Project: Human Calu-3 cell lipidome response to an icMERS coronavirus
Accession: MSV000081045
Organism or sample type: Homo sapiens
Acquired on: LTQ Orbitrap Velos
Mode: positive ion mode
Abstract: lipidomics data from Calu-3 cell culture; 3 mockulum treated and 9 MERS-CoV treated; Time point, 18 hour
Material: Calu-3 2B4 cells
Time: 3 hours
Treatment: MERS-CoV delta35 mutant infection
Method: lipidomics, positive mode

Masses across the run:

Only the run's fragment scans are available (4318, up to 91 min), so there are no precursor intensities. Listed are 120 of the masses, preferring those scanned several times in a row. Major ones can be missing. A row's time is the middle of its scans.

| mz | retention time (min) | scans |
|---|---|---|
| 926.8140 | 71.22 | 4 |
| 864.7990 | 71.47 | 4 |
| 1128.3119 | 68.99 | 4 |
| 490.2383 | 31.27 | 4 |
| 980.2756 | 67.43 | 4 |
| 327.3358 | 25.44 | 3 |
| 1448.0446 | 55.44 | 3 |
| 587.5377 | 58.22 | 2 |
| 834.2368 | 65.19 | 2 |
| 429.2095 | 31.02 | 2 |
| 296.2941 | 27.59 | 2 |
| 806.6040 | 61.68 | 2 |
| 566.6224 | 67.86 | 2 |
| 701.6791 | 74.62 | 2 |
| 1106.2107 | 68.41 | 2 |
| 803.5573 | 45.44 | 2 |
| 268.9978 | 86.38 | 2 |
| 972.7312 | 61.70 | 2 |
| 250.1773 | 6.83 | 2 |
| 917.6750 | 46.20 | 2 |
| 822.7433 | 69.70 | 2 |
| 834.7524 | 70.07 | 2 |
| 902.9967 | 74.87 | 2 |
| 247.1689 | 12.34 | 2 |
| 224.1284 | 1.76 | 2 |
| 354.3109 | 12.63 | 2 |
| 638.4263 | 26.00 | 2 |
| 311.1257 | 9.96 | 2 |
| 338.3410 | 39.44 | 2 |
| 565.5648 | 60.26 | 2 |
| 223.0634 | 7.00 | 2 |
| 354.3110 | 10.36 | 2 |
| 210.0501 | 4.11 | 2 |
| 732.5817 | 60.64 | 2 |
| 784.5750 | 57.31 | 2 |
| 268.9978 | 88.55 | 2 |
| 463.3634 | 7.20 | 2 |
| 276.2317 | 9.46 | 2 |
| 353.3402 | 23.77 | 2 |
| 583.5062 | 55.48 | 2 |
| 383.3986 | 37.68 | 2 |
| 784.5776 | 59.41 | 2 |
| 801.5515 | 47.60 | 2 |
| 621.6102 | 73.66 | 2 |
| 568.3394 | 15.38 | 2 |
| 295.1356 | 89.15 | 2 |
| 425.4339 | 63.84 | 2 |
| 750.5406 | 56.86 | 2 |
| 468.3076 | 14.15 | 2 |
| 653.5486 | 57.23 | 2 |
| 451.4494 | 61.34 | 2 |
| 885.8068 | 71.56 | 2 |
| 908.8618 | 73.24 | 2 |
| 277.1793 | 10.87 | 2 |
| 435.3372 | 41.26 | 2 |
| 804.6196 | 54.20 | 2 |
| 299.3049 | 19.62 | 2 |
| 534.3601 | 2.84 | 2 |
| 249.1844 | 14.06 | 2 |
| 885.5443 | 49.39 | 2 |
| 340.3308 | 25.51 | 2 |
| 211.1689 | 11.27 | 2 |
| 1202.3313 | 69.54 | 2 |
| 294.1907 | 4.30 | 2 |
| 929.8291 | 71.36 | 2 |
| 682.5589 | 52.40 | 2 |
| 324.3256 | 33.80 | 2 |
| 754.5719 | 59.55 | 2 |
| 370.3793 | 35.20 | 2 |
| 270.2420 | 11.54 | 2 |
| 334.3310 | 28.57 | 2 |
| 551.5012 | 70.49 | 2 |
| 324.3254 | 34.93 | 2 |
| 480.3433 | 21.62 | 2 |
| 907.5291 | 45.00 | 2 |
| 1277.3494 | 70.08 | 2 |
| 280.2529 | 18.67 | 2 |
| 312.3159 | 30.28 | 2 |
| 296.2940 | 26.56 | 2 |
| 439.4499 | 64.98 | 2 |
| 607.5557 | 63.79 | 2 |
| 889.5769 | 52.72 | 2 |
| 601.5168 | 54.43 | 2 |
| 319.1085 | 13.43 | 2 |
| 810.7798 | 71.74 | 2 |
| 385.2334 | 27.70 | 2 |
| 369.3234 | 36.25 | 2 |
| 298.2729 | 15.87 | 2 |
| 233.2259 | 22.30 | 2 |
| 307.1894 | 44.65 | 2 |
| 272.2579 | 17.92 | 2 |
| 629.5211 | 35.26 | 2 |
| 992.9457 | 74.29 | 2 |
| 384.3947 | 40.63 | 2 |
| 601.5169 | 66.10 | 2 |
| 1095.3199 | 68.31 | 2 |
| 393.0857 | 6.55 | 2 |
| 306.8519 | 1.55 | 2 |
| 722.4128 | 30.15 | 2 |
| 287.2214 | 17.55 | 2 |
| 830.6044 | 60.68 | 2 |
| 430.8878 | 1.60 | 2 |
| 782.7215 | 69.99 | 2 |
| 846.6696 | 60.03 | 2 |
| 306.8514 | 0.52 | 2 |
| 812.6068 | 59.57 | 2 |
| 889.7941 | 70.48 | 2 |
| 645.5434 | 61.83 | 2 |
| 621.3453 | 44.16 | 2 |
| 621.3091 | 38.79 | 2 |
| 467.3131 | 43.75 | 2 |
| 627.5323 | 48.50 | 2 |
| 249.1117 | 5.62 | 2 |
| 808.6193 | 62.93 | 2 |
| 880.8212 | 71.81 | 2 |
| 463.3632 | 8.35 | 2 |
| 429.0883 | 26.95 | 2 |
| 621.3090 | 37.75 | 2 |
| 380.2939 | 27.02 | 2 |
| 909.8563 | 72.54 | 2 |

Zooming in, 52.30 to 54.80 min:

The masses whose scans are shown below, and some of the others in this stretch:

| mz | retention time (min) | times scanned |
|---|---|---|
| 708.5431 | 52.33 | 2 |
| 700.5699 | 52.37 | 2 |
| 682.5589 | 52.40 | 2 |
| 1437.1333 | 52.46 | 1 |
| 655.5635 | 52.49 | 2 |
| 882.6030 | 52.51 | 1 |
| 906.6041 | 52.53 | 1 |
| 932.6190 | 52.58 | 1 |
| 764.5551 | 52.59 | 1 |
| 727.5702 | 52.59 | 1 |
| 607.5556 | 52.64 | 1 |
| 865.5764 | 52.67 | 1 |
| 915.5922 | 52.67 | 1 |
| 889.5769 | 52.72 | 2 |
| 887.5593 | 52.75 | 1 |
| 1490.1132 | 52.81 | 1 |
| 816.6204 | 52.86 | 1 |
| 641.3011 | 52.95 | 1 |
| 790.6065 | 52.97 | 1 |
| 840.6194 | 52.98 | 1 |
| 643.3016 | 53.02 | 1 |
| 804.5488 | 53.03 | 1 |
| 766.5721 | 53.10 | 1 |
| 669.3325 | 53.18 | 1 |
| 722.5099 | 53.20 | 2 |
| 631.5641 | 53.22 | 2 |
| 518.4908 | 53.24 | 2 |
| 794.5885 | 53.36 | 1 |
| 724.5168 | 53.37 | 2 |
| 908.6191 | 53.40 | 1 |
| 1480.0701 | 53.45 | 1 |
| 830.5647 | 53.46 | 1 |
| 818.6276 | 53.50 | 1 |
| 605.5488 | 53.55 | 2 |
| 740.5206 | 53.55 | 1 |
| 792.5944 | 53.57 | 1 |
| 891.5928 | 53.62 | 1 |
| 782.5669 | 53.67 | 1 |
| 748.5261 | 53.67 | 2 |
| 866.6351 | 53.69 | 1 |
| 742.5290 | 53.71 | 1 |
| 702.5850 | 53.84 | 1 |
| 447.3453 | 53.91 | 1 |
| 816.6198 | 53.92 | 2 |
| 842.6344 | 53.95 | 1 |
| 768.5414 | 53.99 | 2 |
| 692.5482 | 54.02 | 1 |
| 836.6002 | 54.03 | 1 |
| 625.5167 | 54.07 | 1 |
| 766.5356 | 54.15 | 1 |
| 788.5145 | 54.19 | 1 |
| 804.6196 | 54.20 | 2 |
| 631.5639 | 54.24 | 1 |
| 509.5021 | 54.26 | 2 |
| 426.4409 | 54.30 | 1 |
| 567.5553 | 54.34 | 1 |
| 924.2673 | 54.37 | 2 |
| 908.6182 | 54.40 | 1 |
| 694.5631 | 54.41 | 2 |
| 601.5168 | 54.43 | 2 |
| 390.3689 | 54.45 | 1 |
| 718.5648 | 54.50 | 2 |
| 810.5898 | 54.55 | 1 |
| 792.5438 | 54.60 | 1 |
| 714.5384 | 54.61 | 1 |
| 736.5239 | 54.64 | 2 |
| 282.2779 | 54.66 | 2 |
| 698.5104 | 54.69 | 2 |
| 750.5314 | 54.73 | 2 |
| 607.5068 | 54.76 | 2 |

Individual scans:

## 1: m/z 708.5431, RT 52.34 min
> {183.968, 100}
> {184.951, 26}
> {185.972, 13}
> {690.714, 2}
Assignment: Ranked ion formulas (unconfirmed): C38H80NO6P2+ 0.11. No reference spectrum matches.

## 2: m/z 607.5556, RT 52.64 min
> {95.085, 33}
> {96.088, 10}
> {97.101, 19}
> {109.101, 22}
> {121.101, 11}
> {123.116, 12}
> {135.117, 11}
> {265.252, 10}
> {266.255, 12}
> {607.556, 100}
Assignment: Tentative composition C39H73O4+.

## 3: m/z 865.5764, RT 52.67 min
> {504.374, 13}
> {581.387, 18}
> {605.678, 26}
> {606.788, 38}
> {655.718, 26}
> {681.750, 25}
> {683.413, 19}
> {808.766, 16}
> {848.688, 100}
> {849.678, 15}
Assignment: Tentative composition C45H86O13P+. This ion alone may not settle the call. Some main peaks are unassigned, so the spectrum may be mixed.

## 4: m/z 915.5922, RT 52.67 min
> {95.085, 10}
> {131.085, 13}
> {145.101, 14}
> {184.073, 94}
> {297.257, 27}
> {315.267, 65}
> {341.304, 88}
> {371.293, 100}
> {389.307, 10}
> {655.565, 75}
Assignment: Low-mass fragments fit 145.101 C11H13+, 131.085 C10H11+, 95.085 C7H11+. Formula: undetermined. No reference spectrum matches.

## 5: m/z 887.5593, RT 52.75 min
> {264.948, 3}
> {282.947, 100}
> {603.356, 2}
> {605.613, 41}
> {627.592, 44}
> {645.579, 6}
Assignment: Tentative composition C45H85NaO13P+. A better scan would help confirm this.
Assigned peaks:
  m/z 627.592 C39H79O5+
  m/z 282.947 C4H5NaO11P+

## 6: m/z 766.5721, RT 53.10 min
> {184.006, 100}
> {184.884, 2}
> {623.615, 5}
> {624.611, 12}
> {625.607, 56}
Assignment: Tentative composition C44H81NO7P+. A better scan would help confirm this.

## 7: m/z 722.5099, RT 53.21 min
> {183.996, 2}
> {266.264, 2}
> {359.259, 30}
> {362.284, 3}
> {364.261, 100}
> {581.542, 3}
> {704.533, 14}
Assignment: Tentative composition C41H73NO7P+. Class: Glycerophospholipids.
Assigned peaks:
  m/z 364.261 C18H39NO4P+
  m/z 359.259 C26H33N+•

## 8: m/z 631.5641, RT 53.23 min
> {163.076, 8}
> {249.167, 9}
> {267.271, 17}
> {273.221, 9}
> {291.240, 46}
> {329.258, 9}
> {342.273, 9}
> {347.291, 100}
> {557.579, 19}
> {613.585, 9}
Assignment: The ion is C41H75O4+. A better scan would help confirm this.

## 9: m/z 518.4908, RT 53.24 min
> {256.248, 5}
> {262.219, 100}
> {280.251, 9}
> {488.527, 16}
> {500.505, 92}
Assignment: The ion is C34H64NO2+. A better scan would help confirm this. Some main peaks are unassigned, so the spectrum may be mixed.

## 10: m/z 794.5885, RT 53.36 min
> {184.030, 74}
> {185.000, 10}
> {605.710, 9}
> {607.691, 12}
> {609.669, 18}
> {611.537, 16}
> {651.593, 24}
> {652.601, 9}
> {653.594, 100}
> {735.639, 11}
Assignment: Tentative composition C42H85NO10P+.
Assigned peaks:
  m/z 651.593 C41H79O5+ loss of CH6NO5P
  m/z 611.537 C41H71O3+
  m/z 185.000 C7H6O4P+

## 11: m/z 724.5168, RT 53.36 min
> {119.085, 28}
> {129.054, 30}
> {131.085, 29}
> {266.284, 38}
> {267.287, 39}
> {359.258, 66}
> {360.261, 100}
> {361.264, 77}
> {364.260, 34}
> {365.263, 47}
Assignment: The ion is C41H73NO7P+. Class: Glycerophospholipids. The selected precursor is its M+2 isotope peak.

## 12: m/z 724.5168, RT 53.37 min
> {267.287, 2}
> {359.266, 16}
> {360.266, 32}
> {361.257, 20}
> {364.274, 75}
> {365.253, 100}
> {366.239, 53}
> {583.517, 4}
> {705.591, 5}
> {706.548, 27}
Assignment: Tentative composition C41H73NO7P+. The selected precursor is its M+2 isotope peak.

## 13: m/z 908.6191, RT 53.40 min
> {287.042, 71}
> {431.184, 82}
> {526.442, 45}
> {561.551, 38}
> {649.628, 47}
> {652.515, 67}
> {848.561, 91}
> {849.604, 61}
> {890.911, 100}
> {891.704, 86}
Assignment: Tentative composition C47H91NO13P+. A better scan would help confirm this.

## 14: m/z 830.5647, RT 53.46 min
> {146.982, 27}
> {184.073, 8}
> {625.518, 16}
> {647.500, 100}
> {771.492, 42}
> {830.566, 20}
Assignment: Ion C46H82NNaO8P+, likely [M+Na]+ of C46H82NO8P; structure open.
Assigned peaks:
  m/z 830.566 C46H82NNaO8P+ precursor
  m/z 771.492 C43H73NaO8P+ loss of C3H9N
  m/z 146.982 C2H5NaO4P+

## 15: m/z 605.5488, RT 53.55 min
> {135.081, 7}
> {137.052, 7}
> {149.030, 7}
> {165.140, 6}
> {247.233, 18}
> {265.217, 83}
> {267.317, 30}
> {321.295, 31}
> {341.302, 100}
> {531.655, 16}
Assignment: Tentative composition C39H73O4+.

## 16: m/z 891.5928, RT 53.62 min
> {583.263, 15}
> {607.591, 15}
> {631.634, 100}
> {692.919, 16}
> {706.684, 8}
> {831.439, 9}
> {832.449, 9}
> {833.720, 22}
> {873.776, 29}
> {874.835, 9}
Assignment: Tentative composition C47H88O13P+. This ion alone may not settle the call.

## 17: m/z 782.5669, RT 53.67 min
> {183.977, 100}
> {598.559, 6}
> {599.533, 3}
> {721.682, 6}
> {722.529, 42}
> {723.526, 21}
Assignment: Tentative composition C44H81NO8P+. Class: Glycerophospholipids. A better scan would help confirm this.

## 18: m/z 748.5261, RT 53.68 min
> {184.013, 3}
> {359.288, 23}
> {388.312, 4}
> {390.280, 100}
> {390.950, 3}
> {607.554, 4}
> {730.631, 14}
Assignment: A weak lead: PE 38:5, C43H76NO8P, [M+H-H2O]+.
Assigned peaks:
  m/z 390.280 C27H36NO+

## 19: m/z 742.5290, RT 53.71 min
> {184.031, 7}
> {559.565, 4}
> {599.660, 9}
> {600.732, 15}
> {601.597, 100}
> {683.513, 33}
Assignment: Tentative composition C41H75NO8P+. The selected precursor is its M+2 isotope peak.

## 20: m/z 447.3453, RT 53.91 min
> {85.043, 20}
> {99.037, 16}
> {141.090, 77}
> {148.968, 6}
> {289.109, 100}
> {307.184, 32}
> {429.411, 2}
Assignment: Tentative composition C28H47O4+. A better scan would help confirm this. Some main peaks are unassigned, so the spectrum may be mixed.

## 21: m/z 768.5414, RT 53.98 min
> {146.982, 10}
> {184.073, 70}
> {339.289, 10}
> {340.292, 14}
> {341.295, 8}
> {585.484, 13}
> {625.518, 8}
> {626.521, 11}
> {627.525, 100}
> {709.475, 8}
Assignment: Tentative composition C43H77NO8P+. The selected precursor is its M+2 isotope peak.

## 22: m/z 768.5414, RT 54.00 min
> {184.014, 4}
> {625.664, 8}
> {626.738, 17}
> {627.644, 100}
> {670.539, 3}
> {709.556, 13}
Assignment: Tentative composition C43H77NO8P+. The selected precursor is its M+2 isotope peak.

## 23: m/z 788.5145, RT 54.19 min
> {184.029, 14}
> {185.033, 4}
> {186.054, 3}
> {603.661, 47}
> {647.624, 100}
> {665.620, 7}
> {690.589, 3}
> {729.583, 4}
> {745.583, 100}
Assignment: Tentative composition C43H76NNaO8P+. A better scan would help confirm this. Some main peaks are unassigned, so the spectrum may be mixed.

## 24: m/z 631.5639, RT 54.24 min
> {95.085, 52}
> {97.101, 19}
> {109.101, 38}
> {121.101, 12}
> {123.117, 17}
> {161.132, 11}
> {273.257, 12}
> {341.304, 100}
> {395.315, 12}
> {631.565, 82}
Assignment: Ion C41H75O4+, likely [M+H-H2O]+ of C41H76O5; structure open. Class: Glycerolipids.
Assigned peaks:
  m/z 631.565 C41H75O4+ precursor
  m/z 395.315 C24H43O4+
  m/z 341.304 C21H41O3+
  m/z 273.257 C20H33+
  m/z 161.132 C12H17+
  m/z 123.117 C9H15+
  m/z 121.101 C9H13+
  m/z 109.101 C8H13+
  m/z 97.101 C7H13+
  m/z 95.085 C7H11+

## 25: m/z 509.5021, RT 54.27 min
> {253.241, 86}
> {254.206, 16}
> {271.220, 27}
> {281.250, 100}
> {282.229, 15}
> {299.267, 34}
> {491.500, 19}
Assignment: The ion is C32H65N2O2+. A better scan would help confirm this. Some main peaks are unassigned, so the spectrum may be mixed.

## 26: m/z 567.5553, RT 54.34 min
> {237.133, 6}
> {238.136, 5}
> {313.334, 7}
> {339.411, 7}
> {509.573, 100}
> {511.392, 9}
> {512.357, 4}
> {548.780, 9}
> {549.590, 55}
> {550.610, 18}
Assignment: Likely inorganic or metal-containing ion. A better scan would help confirm this.

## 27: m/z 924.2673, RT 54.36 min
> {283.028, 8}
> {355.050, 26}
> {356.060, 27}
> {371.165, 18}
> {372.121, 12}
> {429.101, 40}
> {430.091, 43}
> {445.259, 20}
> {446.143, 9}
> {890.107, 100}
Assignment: Likely siloxane background ion. A better scan would help confirm this.

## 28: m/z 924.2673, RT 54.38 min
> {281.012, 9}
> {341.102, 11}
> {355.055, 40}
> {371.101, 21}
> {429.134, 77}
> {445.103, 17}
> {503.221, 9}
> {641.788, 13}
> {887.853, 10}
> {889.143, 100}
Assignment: Likely siloxane background ion. A better scan would help confirm this.

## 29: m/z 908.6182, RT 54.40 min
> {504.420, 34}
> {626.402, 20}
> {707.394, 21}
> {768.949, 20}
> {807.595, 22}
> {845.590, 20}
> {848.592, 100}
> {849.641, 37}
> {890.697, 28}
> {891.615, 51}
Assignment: Tentative composition C47H91NO13P+. A better scan would help confirm this.

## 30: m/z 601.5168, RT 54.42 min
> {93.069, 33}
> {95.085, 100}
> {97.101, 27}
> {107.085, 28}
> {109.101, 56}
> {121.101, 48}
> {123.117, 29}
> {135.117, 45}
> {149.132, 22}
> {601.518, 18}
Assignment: Ion C39H69O4+, likely [M+H-H2O]+ of C39H70O5; structure open.
Assigned peaks:
  m/z 601.518 C39H69O4+ precursor
  m/z 149.132 C11H17+
  m/z 135.117 C10H15+
  m/z 123.117 C9H15+
  m/z 121.101 C9H13+
  m/z 109.101 C8H13+
  m/z 107.085 C8H11+
  m/z 97.101 C7H13+
  m/z 95.085 C7H11+
  m/z 93.069 C7H9+

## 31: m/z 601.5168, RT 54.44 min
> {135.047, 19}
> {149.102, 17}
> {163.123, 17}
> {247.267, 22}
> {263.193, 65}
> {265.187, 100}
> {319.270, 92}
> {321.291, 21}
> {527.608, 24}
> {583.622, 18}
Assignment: Tentative composition C39H69O4+. A better scan would help confirm this.

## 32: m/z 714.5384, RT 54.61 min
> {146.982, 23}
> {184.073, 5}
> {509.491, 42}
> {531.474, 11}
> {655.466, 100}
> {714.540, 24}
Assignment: Probably PC O-30:0, C38H78NO7P, as [M+Na]+.
Assigned peaks:
  m/z 714.540 C38H78NNaO7P+ precursor
  m/z 655.466 C35H69NaO7P+ loss of C3H9N
  m/z 531.474 C33H64NaO3+ loss of C5H14NO4P
  m/z 509.491 C33H65O3+
  m/z 146.982 C2H5NaO4P+

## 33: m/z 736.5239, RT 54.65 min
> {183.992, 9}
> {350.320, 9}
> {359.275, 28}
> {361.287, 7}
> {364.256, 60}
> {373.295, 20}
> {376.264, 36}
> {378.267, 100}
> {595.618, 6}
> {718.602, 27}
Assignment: The ion is C42H75NO7P+. Class: Glycerophospholipids. A better scan would help confirm this.
Assigned peaks:
  m/z 376.264 C26H34NO+
  m/z 361.287 C20H42O3P+

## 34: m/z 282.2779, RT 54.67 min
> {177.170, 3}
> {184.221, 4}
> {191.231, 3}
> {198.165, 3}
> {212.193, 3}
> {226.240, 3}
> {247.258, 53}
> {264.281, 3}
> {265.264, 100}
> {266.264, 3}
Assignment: The ion is C18H36NO+. A better scan would help confirm this. Some main peaks are unassigned, so the spectrum may be mixed.

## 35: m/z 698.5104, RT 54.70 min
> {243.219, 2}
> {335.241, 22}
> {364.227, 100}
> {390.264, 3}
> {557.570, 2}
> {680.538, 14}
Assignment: A weak lead: PE 34:2, C39H74NO8P, [M+H-H2O]+.
Assigned peaks:
  m/z 364.227 C24H30NO2+

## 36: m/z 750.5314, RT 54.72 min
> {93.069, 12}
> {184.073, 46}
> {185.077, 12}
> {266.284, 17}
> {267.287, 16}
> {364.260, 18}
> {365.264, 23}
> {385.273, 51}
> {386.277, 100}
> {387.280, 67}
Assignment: Low-mass fragments fit 93.069 C7H9+. Formula: undetermined. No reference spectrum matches.

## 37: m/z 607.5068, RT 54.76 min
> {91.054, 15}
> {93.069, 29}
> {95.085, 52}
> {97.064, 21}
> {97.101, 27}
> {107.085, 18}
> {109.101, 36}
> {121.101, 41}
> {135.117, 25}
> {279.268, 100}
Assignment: Tentative composition C41H67O3+.
Assigned peaks:
  m/z 279.268 C19H35O+
  m/z 135.117 C10H15+
  m/z 121.101 C9H13+
  m/z 109.101 C8H13+
  m/z 107.085 C8H11+
  m/z 97.101 C7H13+
  m/z 97.064 C6H9O+
  m/z 95.085 C7H11+
  m/z 93.069 C7H9+
  m/z 91.054 C7H7+

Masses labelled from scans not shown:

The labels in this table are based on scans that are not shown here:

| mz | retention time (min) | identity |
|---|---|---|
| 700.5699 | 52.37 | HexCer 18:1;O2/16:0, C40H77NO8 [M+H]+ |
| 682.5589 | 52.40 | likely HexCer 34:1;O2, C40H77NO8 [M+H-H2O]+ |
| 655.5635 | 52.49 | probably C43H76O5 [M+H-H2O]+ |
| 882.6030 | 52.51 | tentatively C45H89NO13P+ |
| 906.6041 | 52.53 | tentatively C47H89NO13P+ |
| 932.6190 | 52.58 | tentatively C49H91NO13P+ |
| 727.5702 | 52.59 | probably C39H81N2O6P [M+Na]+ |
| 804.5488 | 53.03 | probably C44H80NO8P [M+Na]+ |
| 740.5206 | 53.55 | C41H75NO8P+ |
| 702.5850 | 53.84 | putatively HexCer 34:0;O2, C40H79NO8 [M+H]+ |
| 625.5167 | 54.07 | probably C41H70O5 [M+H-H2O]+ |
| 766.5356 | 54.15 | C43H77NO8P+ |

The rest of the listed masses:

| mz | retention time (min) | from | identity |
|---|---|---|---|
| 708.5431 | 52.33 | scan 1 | unknown |
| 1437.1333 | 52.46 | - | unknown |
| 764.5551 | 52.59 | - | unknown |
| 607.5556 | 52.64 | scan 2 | perhaps an isotope peak of C39H73O4+ |
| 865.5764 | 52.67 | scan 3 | tentatively C45H86O13P+ (the spectrum may be mixed) |
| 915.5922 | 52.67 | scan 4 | unknown |
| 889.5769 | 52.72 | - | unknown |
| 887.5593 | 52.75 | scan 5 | tentatively C45H85NaO13P+ |
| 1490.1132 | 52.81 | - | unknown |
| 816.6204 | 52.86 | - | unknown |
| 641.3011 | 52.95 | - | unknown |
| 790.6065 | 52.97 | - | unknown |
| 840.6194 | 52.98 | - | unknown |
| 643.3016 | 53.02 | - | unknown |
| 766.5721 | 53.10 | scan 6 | tentatively C44H81NO7P+ |
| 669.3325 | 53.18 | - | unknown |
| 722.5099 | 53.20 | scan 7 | tentatively C41H73NO7P+ |
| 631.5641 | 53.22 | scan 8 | probably C41H75O4+ |
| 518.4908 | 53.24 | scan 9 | probably C34H64NO2+ (the spectrum may be mixed) |
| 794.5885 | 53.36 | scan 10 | tentatively C42H85NO10P+ |
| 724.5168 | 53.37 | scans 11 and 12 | perhaps an isotope peak of C41H73NO7P+ |
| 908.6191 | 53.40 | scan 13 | tentatively C47H91NO13P+ |
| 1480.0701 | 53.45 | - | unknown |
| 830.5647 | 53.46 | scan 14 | probably C46H82NO8P [M+Na]+ |
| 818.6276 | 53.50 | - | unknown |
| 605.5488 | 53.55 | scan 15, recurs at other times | tentatively C39H73O4+ (perhaps background, or a peak's tail) |
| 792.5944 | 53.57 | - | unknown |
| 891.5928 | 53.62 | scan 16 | tentatively C47H88O13P+ |
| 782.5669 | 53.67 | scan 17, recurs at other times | tentatively C44H81NO8P+ (perhaps background, or a peak's tail) |
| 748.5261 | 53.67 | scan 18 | tentatively PE 38:5, C43H76NO8P [M+H-H2O]+ |
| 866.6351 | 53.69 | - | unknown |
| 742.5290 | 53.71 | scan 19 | perhaps an isotope peak of C41H75NO8P+ |
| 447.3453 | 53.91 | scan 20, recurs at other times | tentatively C28H47O4+ (the spectrum may be mixed) (perhaps background, or a peak's tail) |
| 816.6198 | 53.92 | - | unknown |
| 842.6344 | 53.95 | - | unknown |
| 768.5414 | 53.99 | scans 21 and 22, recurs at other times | perhaps an isotope peak of C43H77NO8P+ (perhaps background, or a peak's tail) |
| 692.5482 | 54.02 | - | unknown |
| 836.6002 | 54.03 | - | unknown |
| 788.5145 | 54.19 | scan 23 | tentatively C43H76NNaO8P+ (the spectrum may be mixed) |
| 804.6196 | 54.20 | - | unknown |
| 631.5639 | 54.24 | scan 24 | probably C41H76O5 [M+H-H2O]+ |
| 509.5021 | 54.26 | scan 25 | probably C32H65N2O2+ (the spectrum may be mixed) |
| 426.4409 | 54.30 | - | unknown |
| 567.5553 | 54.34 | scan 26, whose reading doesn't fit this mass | unknown |
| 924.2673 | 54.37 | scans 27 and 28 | probably a siloxane background ion |
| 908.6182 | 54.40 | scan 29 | tentatively C47H91NO13P+ |
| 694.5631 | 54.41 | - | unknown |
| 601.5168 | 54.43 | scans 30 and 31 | probably C39H70O5 [M+H-H2O]+ |
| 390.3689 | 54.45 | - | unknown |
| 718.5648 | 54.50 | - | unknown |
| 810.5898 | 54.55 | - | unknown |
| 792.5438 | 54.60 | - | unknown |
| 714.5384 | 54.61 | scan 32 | likely PC O-30:0, C38H78NO7P [M+Na]+ |
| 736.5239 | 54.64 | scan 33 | probably C42H75NO7P+ |
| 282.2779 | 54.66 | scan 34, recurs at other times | probably C18H36NO+ (the spectrum may be mixed) (perhaps background, or a peak's tail) |
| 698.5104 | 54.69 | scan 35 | tentatively PE 34:2, C39H74NO8P [M+H-H2O]+ |
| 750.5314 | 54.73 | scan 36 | unknown |
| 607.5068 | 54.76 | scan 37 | tentatively C41H67O3+ |